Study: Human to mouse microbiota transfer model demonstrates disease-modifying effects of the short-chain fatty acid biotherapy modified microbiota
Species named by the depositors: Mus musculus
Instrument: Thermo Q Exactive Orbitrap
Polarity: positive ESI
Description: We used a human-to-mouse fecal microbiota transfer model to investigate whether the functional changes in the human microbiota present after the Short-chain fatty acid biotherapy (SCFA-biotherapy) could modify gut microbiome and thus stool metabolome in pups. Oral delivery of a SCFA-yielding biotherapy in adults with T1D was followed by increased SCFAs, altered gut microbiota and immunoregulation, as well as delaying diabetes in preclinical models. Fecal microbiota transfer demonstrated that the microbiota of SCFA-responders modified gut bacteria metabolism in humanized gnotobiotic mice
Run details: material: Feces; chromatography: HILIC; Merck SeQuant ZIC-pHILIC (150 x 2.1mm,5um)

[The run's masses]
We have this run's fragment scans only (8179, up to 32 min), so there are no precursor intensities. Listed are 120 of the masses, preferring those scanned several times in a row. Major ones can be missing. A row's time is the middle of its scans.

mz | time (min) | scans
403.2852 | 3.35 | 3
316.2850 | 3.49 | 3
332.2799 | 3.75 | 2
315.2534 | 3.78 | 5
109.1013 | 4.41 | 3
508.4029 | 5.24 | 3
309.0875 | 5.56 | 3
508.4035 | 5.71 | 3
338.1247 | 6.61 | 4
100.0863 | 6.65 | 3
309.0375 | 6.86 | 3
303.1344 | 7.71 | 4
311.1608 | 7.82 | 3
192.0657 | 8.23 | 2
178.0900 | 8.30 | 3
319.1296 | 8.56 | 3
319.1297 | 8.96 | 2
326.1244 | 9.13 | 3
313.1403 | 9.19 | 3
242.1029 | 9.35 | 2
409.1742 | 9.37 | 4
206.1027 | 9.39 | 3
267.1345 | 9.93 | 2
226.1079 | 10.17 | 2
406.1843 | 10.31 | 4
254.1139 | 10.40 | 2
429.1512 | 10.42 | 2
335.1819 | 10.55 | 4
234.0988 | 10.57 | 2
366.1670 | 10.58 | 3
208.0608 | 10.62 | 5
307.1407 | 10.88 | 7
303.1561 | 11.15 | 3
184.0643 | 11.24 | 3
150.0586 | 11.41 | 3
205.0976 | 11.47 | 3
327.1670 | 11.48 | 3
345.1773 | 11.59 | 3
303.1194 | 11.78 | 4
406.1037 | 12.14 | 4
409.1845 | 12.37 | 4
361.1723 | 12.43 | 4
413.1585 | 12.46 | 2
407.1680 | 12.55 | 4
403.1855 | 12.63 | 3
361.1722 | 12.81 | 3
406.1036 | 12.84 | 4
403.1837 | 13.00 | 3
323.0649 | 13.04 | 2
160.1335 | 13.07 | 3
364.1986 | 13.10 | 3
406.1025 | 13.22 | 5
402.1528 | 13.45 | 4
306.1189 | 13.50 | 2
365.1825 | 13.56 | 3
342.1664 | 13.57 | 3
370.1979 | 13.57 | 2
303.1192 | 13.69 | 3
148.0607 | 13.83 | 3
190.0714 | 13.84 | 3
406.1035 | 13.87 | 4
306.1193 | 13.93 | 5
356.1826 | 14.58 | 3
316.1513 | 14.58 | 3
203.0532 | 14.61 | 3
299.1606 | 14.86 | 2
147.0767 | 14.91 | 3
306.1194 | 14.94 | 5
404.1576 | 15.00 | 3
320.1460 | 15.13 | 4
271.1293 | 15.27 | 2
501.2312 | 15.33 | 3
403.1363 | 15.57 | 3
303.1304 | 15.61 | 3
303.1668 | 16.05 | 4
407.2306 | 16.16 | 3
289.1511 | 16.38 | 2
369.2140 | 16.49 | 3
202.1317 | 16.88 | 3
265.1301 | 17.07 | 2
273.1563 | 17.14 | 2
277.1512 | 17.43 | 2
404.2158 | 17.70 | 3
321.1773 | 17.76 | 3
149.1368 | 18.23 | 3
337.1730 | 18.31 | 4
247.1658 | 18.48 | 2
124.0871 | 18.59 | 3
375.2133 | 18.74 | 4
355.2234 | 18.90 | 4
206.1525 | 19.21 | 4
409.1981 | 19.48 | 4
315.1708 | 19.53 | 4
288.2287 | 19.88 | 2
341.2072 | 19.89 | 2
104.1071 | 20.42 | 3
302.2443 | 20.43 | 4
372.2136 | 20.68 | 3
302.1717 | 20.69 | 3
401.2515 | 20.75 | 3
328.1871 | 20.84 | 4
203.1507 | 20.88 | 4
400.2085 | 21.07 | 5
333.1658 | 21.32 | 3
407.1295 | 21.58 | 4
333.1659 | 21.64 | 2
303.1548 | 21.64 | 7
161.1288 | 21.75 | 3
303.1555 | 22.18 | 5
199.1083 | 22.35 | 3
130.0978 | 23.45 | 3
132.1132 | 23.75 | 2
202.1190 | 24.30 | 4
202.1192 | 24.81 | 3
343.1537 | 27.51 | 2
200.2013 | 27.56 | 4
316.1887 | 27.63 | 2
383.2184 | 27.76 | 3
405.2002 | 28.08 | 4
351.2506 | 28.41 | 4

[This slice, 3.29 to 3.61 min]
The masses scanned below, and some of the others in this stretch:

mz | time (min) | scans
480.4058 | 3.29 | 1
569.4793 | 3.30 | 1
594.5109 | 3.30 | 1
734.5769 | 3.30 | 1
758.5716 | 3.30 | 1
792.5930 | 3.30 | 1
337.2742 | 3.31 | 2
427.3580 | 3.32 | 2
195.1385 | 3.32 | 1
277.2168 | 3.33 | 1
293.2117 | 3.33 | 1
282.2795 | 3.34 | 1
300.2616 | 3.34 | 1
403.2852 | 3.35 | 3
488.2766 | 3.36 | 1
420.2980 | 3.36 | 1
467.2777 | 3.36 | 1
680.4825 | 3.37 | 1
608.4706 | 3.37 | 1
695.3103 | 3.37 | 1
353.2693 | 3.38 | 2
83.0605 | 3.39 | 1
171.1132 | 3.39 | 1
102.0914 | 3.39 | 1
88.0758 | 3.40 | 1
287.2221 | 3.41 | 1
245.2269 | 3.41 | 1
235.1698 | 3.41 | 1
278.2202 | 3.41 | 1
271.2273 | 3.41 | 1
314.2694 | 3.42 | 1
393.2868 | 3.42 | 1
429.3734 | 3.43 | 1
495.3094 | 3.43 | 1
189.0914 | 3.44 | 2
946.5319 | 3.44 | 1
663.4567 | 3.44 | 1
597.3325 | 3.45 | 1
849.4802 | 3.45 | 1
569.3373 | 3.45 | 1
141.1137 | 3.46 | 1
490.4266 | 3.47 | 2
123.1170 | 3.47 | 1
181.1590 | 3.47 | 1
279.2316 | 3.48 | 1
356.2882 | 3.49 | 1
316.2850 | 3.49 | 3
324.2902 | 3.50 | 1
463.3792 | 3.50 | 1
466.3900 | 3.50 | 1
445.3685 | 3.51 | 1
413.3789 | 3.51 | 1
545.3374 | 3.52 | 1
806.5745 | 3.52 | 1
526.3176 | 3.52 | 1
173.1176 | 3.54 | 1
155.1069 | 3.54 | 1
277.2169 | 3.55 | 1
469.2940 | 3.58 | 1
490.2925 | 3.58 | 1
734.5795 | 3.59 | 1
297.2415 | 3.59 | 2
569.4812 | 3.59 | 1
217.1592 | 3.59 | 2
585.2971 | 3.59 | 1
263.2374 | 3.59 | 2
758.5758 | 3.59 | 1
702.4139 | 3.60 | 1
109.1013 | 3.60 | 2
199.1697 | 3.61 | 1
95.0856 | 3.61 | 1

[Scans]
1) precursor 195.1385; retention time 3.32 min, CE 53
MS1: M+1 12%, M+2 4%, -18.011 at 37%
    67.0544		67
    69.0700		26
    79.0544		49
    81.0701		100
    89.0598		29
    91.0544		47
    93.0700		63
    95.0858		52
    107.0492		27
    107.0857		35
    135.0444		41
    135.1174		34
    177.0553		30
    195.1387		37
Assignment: Composition C12H19O2+; not identified further. Estimated probability 1.00.
Peaks:
- 195.1387: precursor
- 135.1174: C10H15+
- 107.0857: C8H11+
- 107.0492: C7H7O+
- 95.0858: C7H11+
- 93.0700: C7H9+
- 91.0544: C7H7+
- 81.0701: C6H9+
- 79.0544: C6H7+
- 69.0700: C5H9+
- 67.0544: C5H7+

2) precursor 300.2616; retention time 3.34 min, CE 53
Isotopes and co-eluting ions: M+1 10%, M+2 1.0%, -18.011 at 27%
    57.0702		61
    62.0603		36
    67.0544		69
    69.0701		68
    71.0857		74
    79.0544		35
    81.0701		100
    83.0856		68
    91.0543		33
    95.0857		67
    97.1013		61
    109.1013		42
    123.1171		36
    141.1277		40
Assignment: Fragments with one fitting formula: 97.1013 C7H13+, 95.0857 C7H11+, 91.0543 C7H7+, 83.0856 C6H11+, 81.0701 C6H9+, 79.0544 C6H7+, 71.0857 C5H11+, 69.0701 C5H9+, 67.0544 C5H7+, 62.0603 C2H8NO+, 57.0702 C4H9+.

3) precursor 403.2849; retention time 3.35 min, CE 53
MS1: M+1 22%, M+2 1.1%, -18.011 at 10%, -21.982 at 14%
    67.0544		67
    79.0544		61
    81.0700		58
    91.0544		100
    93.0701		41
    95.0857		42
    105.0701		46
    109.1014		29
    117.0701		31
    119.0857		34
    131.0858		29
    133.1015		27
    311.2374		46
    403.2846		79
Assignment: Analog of Bufalin (CC12CCC(O)CC1CCC1C2CCC2(C)C(c3ccc(=O)oc3)CCC12O); mass difference +16.0313, +CH4. (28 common, 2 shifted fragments) That gives C25H38O4 ([M+H]+). The formula is firmer than the structure.
Peaks:
- 403.2846: precursor
- 133.1015: C10H13+
- 131.0858: C10H11+
- 119.0857: C9H11+
- 117.0701: C9H9+
- 109.1014: C8H13+
- 105.0701: C8H9+
- 95.0857: C7H11+
- 93.0701: C7H9+
- 91.0544: C7H7+
- 81.0700: C6H9+
- 79.0544: C6H7+
- 67.0544: C5H7+

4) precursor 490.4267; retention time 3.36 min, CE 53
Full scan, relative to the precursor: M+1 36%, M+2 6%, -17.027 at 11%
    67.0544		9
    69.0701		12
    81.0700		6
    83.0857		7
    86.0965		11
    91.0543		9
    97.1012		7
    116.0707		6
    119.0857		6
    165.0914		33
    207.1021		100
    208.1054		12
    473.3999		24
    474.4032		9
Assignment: Composition C31H56NO3+; not identified further. Estimated probability 1.00. Likely class: Prenol lipids.
Peaks:
- 473.3999: C31H53O3+
- 207.1021: C12H15O3+
- 165.0914: C10H13O2+
- 119.0857: C9H11+
- 97.1012: C7H13+
- 91.0543: C7H7+
- 83.0857: C6H11+
- 81.0700: C6H9+
- 69.0701: C5H9+
- 67.0544: C5H7+

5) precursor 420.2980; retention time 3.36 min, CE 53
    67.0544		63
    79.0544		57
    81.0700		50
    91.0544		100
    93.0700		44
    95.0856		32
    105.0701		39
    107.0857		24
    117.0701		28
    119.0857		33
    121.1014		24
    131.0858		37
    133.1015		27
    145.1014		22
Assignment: Fragments with one fitting formula: 145.1014 C11H13+, 133.1015 C10H13+, 131.0858 C10H11+, 121.1014 C9H13+, 119.0857 C9H11+, 117.0701 C9H9+, 107.0857 C8H11+, 105.0701 C8H9+, 95.0856 C7H11+, 93.0700 C7H9+, 91.0544 C7H7+, 81.0700 C6H9+, 79.0544 C6H7+, 67.0544 C5H7+. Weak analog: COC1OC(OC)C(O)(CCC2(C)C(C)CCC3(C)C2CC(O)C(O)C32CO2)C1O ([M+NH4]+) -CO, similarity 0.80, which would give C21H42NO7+. The spectrum may be mixed.

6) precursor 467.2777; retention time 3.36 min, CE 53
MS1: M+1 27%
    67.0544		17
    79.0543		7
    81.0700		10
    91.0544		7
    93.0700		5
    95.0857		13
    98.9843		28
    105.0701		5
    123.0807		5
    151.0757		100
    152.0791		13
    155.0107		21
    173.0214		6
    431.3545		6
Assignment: Formula candidates: C22H44O8P+ 0.83; C27H40NaO5+ 0.13. If right, neutral C22H43O8P, [M+H]+. Assuming C22H44O8P+: assigned product ions: 173.0214 C3H10O6P+, 155.0107 C3H8O5P+, 151.0757 C9H11O2+, 123.0807 C8H11O+, 105.0701 C8H9+, 98.9843 H4O4P+, 95.0857 C7H11+, 93.0700 C7H9+, 91.0544 C7H7+, 81.0700 C6H9+, 79.0543 C6H7+, 67.0544 C5H7+.

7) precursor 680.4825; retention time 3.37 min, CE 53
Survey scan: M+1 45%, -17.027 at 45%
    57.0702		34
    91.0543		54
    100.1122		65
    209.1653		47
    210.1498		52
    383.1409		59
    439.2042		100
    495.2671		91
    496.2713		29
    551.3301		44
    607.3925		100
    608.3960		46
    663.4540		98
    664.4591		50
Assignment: Best ion formula, uncertain: C42H67NO4P+. Estimated probability 0.58.
Peaks:
- 663.4540: C42H64O4P+
- 607.3925: C38H56O4P+
- 551.3301: C34H48O4P+
- 495.2671: C30H40O4P+
- 439.2042: C26H32O4P+
- 383.1409: C22H24O4P+
- 91.0543: C7H7+
- 57.0702: C4H9+

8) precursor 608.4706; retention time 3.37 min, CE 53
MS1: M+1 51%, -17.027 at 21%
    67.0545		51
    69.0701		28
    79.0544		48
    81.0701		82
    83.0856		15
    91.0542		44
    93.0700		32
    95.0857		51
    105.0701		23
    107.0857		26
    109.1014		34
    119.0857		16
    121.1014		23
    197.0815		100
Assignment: Fragments with one fitting formula: 121.1014 C9H13+, 119.0857 C9H11+, 109.1014 C8H13+, 107.0857 C8H11+, 105.0701 C8H9+, 95.0857 C7H11+, 93.0700 C7H9+, 91.0542 C7H7+, 83.0856 C6H11+, 81.0701 C6H9+, 79.0544 C6H7+, 69.0701 C5H9+, 67.0545 C5H7+.

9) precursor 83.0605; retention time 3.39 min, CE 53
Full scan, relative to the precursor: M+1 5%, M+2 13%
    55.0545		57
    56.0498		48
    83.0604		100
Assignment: Likely formula C4H6N2 ([M+H]+, ion C4H7N2+).

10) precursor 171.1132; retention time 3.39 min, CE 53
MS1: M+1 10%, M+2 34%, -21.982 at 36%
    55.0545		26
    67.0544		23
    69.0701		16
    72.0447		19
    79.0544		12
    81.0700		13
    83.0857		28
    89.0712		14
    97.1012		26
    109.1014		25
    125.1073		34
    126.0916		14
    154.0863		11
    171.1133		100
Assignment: Composition C8H15N2O2+; not identified further. Estimated probability 0.96.
Peaks:
- 171.1133: precursor
- 154.0863: C8H12NO2+
- 126.0916: C7H12NO+
- 125.1073: C7H13N2+
- 97.1012: C7H13+
- 89.0712: C3H9N2O+
- 83.0857: C6H11+
- 81.0700: C6H9+
- 79.0544: C6H7+
- 72.0447: C3H6NO+
- 69.0701: C5H9+
- 67.0544: C5H7+
- 55.0545: C4H7+

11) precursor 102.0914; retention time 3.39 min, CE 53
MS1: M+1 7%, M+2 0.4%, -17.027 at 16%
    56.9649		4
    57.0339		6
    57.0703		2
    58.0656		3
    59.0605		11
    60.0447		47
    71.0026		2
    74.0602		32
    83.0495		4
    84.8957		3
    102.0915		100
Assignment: Composition C5H12NO+; not identified further. Estimated probability 1.00.
Peaks:
- 102.0915: precursor
- 74.0602: C3H8NO+
- 60.0447: C2H6NO+
- 58.0656: C3H8N+
- 57.0703: C4H9+
- 57.0339: C3H5O+

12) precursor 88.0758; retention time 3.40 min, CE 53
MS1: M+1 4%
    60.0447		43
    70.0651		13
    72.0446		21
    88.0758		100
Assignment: Best ion formula, uncertain: C4H10NO+. The call may need more than this one scan. Estimated probability 0.66.
Structure candidates for C4H9NO [M+H]+, most likely first:
- Butyramide, CCCC(N)=O 11%
- Dimethylacetamide, CC(=O)N(C)C 9%
- Isobutyramide, CC(C)C(N)=O 4%
- 3-aminobut-3-en-1-ol, C=C(N)CCO 4%
- none of these 72%
Peaks:
- 88.0758: precursor
- 72.0446: C3H6NO+
- 70.0651: C4H8N+
- 60.0447: C2H6NO+

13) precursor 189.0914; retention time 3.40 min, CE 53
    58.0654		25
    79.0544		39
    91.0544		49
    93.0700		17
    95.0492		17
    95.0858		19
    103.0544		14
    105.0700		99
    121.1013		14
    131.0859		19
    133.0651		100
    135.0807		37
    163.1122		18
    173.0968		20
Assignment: Best ion formula, uncertain: C12H13O2+. Estimated probability 0.80. The spectrum may be mixed.
Peaks:
- 135.0807: C9H11O+
- 133.0651: C9H9O+
- 131.0859: C10H11+
- 105.0700: C8H9+
- 103.0544: C8H7+
- 95.0492: C6H7O+
- 93.0700: C7H9+
- 91.0544: C7H7+
- 79.0544: C6H7+

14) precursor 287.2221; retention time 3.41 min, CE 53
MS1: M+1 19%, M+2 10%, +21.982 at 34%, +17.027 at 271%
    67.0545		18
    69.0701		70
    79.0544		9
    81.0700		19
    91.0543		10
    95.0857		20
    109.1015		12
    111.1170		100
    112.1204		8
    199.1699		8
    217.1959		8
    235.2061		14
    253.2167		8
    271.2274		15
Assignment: Likely formula C16H30O4 ([M+H]+, ion C16H31O4+). Estimated probability 1.00.
Structure candidates for C16H30O4 [M+H]+, most likely first:
- 2,2,4-Trimethyl-1,3-pentadienol diisobutyrate, CC(C)C(=O)OCC(C)(C)C(OC(=O)C(C)C)C(C)C 46%
- (3-butanoyloxy-2,2,4-trimethylpentyl) butanoate, CCCC(=O)OCC(C)(C)C(OC(=O)CCC)C(C)C 8%
- 2,4,4-trimethylpentane-1,3-diyl bis(2-methylpropanoate), CC(C)C(=O)OCC(C)C(OC(=O)C(C)C)C(C)(C)C 4%
- none of these 42%
Peaks:
- 199.1699: C12H23O2+
- 111.1170: C8H15+
- 109.1015: C8H13+
- 95.0857: C7H11+
- 91.0543: C7H7+
- 81.0700: C6H9+
- 79.0544: C6H7+
- 69.0701: C5H9+
- 67.0545: C5H7+

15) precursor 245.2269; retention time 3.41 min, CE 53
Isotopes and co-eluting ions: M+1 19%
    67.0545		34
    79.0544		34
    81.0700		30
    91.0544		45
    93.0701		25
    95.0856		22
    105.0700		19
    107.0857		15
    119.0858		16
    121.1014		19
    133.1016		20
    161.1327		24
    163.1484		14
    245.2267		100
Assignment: Composition C18H29+; not identified further. Estimated probability 1.00.
Peaks:
- 245.2267: precursor
- 163.1484: C12H19+
- 161.1327: C12H17+
- 133.1016: C10H13+
- 121.1014: C9H13+
- 119.0858: C9H11+
- 107.0857: C8H11+
- 105.0700: C8H9+
- 95.0856: C7H11+
- 93.0701: C7H9+
- 91.0544: C7H7+
- 81.0700: C6H9+
- 79.0544: C6H7+
- 67.0545: C5H7+

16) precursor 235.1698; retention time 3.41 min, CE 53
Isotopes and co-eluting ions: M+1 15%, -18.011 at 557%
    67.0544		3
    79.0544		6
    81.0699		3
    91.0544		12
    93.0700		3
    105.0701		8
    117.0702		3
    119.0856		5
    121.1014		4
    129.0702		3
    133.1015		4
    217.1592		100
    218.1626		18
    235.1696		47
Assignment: Composition C15H23O2+; not identified further. Estimated probability 1.00.
Peaks:
- 235.1696: precursor
- 217.1592: C15H21O+
- 121.1014: C9H13+
- 119.0856: C9H11+
- 105.0701: C8H9+
- 91.0544: C7H7+
- 79.0544: C6H7+

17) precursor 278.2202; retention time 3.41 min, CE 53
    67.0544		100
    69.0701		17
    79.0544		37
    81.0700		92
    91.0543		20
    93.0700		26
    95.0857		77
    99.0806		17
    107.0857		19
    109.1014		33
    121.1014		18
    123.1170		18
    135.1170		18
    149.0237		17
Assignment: Likely formula C18H30O3 ([M+H-H2O]+, ion C18H29O2+). What was isolated is the M+1 isotope of that ion. Estimated probability 0.72.

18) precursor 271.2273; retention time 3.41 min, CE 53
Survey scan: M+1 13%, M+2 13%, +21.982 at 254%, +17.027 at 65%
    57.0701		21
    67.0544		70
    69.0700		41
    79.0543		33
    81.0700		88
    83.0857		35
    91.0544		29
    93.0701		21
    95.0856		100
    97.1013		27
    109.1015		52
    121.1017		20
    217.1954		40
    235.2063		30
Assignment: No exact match. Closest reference: FA 18:2;O ([M+H]+ 297.2424), shifted by -26.0157 (-C2H2). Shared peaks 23, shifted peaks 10. Ion C16H31O3+, neutral C16H30O3. Suggests C2H2 fewer. The scaffold is a hypothesis.
Peaks:
- 235.2063: C16H27O+
- 217.1954: C16H25+
- 121.1017: C9H13+
- 109.1015: C8H13+
- 97.1013: C7H13+
- 95.0856: C7H11+
- 93.0701: C7H9+
- 91.0544: C7H7+
- 83.0857: C6H11+
- 81.0700: C6H9+
- 79.0543: C6H7+
- 69.0700: C5H9+
- 67.0544: C5H7+
- 57.0701: C4H9+

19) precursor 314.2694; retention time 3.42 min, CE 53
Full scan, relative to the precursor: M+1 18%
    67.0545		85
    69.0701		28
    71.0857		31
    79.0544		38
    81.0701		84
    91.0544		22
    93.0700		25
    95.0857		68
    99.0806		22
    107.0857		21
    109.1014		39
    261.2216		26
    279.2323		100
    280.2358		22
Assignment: Likely formula C18H32O3 ([M+NH4]+, ion C18H36NO3+). Estimated probability 0.91.
Peaks:
- 279.2323: C18H31O2+
- 261.2216: C18H29O+
- 109.1014: C8H13+
- 107.0857: C8H11+
- 99.0806: C6H11O+
- 95.0857: C7H11+
- 93.0700: C7H9+
- 91.0544: C7H7+
- 81.0701: C6H9+
- 79.0544: C6H7+
- 71.0857: C5H11+
- 69.0701: C5H9+
- 67.0545: C5H7+

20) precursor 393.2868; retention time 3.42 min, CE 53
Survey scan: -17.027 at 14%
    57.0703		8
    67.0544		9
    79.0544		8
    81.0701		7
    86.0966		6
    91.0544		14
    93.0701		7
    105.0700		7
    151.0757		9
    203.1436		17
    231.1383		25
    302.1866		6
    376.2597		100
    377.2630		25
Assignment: Best ion formula, uncertain: C21H37N4O3+. Estimated probability 0.66.
Peaks:
- 376.2597: C21H34N3O3+
- 231.1383: C15H19O2+
- 203.1436: C14H19O+
- 151.0757: C9H11O2+
- 105.0700: C8H9+
- 93.0701: C7H9+
- 91.0544: C7H7+
- 86.0966: C5H12N+
- 81.0701: C6H9+
- 79.0544: C6H7+
- 67.0544: C5H7+
- 57.0703: C4H9+

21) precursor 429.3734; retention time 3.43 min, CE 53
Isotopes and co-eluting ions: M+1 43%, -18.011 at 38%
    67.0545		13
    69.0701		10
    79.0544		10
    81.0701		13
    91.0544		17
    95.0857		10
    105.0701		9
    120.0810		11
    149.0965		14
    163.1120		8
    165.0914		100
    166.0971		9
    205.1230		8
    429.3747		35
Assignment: Formula only (level 4): C29H48O2, [M+H]+.
Peaks:
- 429.3747: precursor
- 205.1230: C13H17O2+
- 165.0914: C10H13O2+
- 163.1120: C11H15O+
- 149.0965: C10H13O+
- 105.0701: C8H9+
- 95.0857: C7H11+
- 91.0544: C7H7+
- 81.0701: C6H9+
- 79.0544: C6H7+
- 69.0701: C5H9+
- 67.0545: C5H7+

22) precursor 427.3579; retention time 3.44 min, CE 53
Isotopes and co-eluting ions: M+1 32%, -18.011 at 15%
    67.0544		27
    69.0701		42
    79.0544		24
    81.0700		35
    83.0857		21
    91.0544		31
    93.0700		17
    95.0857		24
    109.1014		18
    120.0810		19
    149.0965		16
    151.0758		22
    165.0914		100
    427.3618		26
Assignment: Precursor ion composition C29H47O2+; no structure assigned.
Peaks:
- 427.3618: precursor
- 165.0914: C10H13O2+
- 151.0758: C9H11O2+
- 149.0965: C10H13O+
- 109.1014: C8H13+
- 95.0857: C7H11+
- 93.0700: C7H9+
- 91.0544: C7H7+
- 83.0857: C6H11+
- 81.0700: C6H9+
- 79.0544: C6H7+
- 69.0701: C5H9+
- 67.0544: C5H7+

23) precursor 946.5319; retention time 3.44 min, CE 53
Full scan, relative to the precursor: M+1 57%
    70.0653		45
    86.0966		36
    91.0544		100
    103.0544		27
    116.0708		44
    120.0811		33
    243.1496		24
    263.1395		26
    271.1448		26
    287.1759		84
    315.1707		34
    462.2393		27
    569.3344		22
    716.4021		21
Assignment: Fragments with one fitting formula: 120.0811 C8H10N+, 116.0708 C5H10NO2+, 103.0544 C8H7+, 91.0544 C7H7+, 86.0966 C5H12N+, 70.0653 C4H8N+.

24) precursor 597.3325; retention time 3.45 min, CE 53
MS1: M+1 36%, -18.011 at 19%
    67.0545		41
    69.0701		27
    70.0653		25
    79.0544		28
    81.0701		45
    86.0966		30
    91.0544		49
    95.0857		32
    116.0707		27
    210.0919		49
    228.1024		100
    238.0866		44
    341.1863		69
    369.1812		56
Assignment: Fragments with one fitting formula: 116.0707 C5H10NO2+, 95.0857 C7H11+, 91.0544 C7H7+, 86.0966 C5H12N+, 81.0701 C6H9+, 79.0544 C6H7+, 70.0653 C4H8N+, 69.0701 C5H9+, 67.0545 C5H7+. Formula candidates: C37H45N2O5+ 0.11.

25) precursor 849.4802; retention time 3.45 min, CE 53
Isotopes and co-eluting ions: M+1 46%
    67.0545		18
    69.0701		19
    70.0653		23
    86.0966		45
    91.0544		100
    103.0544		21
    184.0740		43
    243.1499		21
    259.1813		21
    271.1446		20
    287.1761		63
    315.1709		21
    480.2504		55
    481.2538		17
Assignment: Fragments with one fitting formula: 103.0544 C8H7+, 91.0544 C7H7+, 86.0966 C5H12N+, 70.0653 C4H8N+, 69.0701 C5H9+, 67.0545 C5H7+.

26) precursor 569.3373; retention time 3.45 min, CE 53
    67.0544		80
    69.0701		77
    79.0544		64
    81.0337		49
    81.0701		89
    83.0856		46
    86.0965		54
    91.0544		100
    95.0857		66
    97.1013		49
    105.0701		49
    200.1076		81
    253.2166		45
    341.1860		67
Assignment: Fragments with one fitting formula: 105.0701 C8H9+, 97.1013 C7H13+, 95.0857 C7H11+, 91.0544 C7H7+, 86.0965 C5H12N+, 83.0856 C6H11+, 81.0701 C6H9+, 81.0337 C5H5O+, 79.0544 C6H7+, 69.0701 C5H9+, 67.0544 C5H7+. Formula candidates: C36H45N2O4+ 0.09. The spectrum may be mixed.

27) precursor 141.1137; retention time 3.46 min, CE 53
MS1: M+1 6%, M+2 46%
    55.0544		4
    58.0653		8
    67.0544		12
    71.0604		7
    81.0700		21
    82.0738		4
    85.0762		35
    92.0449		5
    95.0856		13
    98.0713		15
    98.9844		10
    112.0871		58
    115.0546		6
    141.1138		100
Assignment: Likely formula C6H12N4 ([M+H]+, ion C6H13N4+). Estimated probability 0.94.
Peaks:
- 141.1138: precursor
- 112.0871: C5H10N3+
- 98.0713: C4H8N3+
- 85.0762: C4H9N2+
- 71.0604: C3H7N2+
- 58.0653: C3H8N+
- 55.0544: C4H7+

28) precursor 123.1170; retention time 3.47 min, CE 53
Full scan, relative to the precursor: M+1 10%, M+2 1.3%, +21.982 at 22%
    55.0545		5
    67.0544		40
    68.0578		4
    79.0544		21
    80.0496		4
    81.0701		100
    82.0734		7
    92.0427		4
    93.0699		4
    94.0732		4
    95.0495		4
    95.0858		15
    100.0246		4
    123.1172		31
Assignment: Composition C9H15+; not identified further. Possibly formed in the source. Estimated probability 1.00.
Peaks:
- 123.1172: precursor
- 95.0858: C7H11+
- 81.0701: C6H9+
- 79.0544: C6H7+
- 67.0544: C5H7+
- 55.0545: C4H7+

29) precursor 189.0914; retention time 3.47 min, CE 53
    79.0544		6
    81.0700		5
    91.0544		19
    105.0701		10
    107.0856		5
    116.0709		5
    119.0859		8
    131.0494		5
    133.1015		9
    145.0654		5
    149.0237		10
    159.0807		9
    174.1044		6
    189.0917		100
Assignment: Composition C12H13O2+; not identified further. Estimated probability 0.97.
Peaks:
- 189.0917: precursor
- 159.0807: C11H11O+
- 145.0654: C10H9O+
- 133.1015: C10H13+
- 131.0494: C9H7O+
- 119.0859: C9H11+
- 107.0856: C8H11+
- 105.0701: C8H9+
- 91.0544: C7H7+
- 81.0700: C6H9+
- 79.0544: C6H7+

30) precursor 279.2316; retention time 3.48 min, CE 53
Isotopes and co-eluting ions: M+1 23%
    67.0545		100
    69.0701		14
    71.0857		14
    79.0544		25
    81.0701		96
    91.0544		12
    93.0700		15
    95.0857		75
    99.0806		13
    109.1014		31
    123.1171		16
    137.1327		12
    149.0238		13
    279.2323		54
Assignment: Composition C18H31O2+; not identified further. Estimated probability 1.00. Likely class: Fatty Acyls. Possibly formed in the source.
Peaks:
- 279.2323: precursor
- 137.1327: C10H17+
- 123.1171: C9H15+
- 109.1014: C8H13+
- 99.0806: C6H11O+
- 95.0857: C7H11+
- 93.0700: C7H9+
- 91.0544: C7H7+
- 81.0701: C6H9+
- 79.0544: C6H7+
- 71.0857: C5H11+
- 69.0701: C5H9+
- 67.0545: C5H7+

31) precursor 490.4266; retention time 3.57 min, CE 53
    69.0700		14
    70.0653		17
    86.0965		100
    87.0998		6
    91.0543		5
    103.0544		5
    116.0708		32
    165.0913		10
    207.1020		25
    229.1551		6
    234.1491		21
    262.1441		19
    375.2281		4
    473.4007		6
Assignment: Composition C31H56NO3+; not identified further. Estimated probability 0.99.
Peaks:
- 473.4007: C31H53O3+
- 234.1491: C14H20NO2+
- 207.1020: C12H15O3+
- 165.0913: C10H13O2+
- 103.0544: C8H7+
- 91.0543: C7H7+
- 69.0700: C5H9+

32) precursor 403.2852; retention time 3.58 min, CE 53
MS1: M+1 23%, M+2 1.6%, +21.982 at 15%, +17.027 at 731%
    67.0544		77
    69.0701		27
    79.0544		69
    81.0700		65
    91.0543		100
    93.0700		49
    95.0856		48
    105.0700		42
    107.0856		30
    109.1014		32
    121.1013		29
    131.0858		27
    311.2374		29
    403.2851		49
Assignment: C25H39O4+ fits the precursor's mass; [M+H]+ of C25H38O4. Structure not assigned.
Peaks:
- 403.2851: precursor
- 311.2374: C22H31O+
- 131.0858: C10H11+
- 121.1013: C9H13+
- 109.1014: C8H13+
- 107.0856: C8H11+
- 105.0700: C8H9+
- 95.0856: C7H11+
- 93.0700: C7H9+
- 91.0543: C7H7+
- 81.0700: C6H9+
- 79.0544: C6H7+
- 69.0701: C5H9+
- 67.0544: C5H7+

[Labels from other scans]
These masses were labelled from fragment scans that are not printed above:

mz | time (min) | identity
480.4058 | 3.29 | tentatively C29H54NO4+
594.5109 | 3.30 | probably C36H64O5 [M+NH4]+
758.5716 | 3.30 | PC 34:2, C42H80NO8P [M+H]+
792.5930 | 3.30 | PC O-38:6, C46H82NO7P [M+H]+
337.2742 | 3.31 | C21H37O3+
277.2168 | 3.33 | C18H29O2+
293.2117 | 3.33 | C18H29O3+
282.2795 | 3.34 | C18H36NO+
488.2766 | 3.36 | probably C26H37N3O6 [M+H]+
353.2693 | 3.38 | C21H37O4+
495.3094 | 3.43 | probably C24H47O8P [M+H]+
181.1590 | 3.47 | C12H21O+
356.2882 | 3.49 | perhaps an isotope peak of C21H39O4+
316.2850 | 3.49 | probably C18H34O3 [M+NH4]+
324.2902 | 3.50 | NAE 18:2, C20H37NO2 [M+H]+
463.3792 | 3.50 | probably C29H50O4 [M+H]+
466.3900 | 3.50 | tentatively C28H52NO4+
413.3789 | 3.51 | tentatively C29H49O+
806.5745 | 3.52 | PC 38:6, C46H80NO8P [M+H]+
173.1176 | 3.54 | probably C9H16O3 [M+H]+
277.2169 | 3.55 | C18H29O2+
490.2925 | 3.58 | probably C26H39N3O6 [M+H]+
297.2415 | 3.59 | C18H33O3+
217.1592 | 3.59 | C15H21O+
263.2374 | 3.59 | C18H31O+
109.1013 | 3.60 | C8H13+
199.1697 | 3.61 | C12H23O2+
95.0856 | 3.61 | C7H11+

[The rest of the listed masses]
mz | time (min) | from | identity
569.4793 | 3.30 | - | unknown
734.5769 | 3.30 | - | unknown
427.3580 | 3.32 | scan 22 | C29H47O2+
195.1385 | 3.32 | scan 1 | C12H19O2+
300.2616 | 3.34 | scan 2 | unknown
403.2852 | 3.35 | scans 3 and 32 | probably C25H38O4 [M+H]+
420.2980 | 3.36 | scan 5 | unknown
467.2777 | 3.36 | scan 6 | unknown
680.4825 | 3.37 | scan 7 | tentatively C42H67NO4P+
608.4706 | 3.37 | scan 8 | unknown
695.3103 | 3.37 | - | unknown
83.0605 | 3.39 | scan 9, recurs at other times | probably C4H6N2 [M+H]+ (perhaps background, or a peak's tail)
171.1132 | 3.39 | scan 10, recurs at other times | C8H15N2O2+ (perhaps background, or a peak's tail)
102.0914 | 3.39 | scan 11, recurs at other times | C5H12NO+ (perhaps background, or a peak's tail)
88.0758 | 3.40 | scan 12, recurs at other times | tentatively C4H10NO+ (perhaps background, or a peak's tail)
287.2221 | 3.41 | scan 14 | probably C16H30O4 [M+H]+
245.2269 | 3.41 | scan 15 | C18H29+
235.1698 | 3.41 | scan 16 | C15H23O2+
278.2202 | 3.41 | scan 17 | perhaps an isotope peak of C18H29O2+
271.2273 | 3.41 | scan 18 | probably C16H30O3 [M+H]+
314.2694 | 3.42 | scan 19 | probably C18H32O3 [M+NH4]+
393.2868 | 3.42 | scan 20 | tentatively C21H37N4O3+
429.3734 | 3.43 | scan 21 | probably C29H48O2 [M+H]+
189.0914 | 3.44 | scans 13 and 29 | tentatively C12H13O2+ (the spectrum may be mixed)
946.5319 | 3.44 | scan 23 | unknown
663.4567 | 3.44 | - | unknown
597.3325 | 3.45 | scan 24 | unknown
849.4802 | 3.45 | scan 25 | unknown
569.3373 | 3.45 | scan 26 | unknown
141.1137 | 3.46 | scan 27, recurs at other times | probably C6H12N4 [M+H]+ (perhaps background, or a peak's tail)
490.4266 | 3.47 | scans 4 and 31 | C31H56NO3+
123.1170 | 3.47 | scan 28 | C9H15+
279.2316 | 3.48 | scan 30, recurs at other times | C18H31O2+ (perhaps background, or a peak's tail)
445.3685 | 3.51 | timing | probably [M+H-H2O]+ of the molecule that gives 463.3792 (C29H50O4)
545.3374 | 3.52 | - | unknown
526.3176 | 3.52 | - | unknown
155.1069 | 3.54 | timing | probably [M+H-H2O]+ of the molecule that gives 173.1176 (C9H16O3)
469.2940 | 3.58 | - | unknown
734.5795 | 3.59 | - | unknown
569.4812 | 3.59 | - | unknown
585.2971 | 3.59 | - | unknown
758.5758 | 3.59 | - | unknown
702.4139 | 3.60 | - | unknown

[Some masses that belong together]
- At 3.50 min, 2 masses probably come from one molecule, C29H50O4: 463.3792 [M+H]+ and 445.3685 [M+H-H2O]+.
- At 3.54 min, 2 masses probably come from one molecule, C9H16O3: 173.1176 [M+H]+ and 155.1069 [M+H-H2O]+.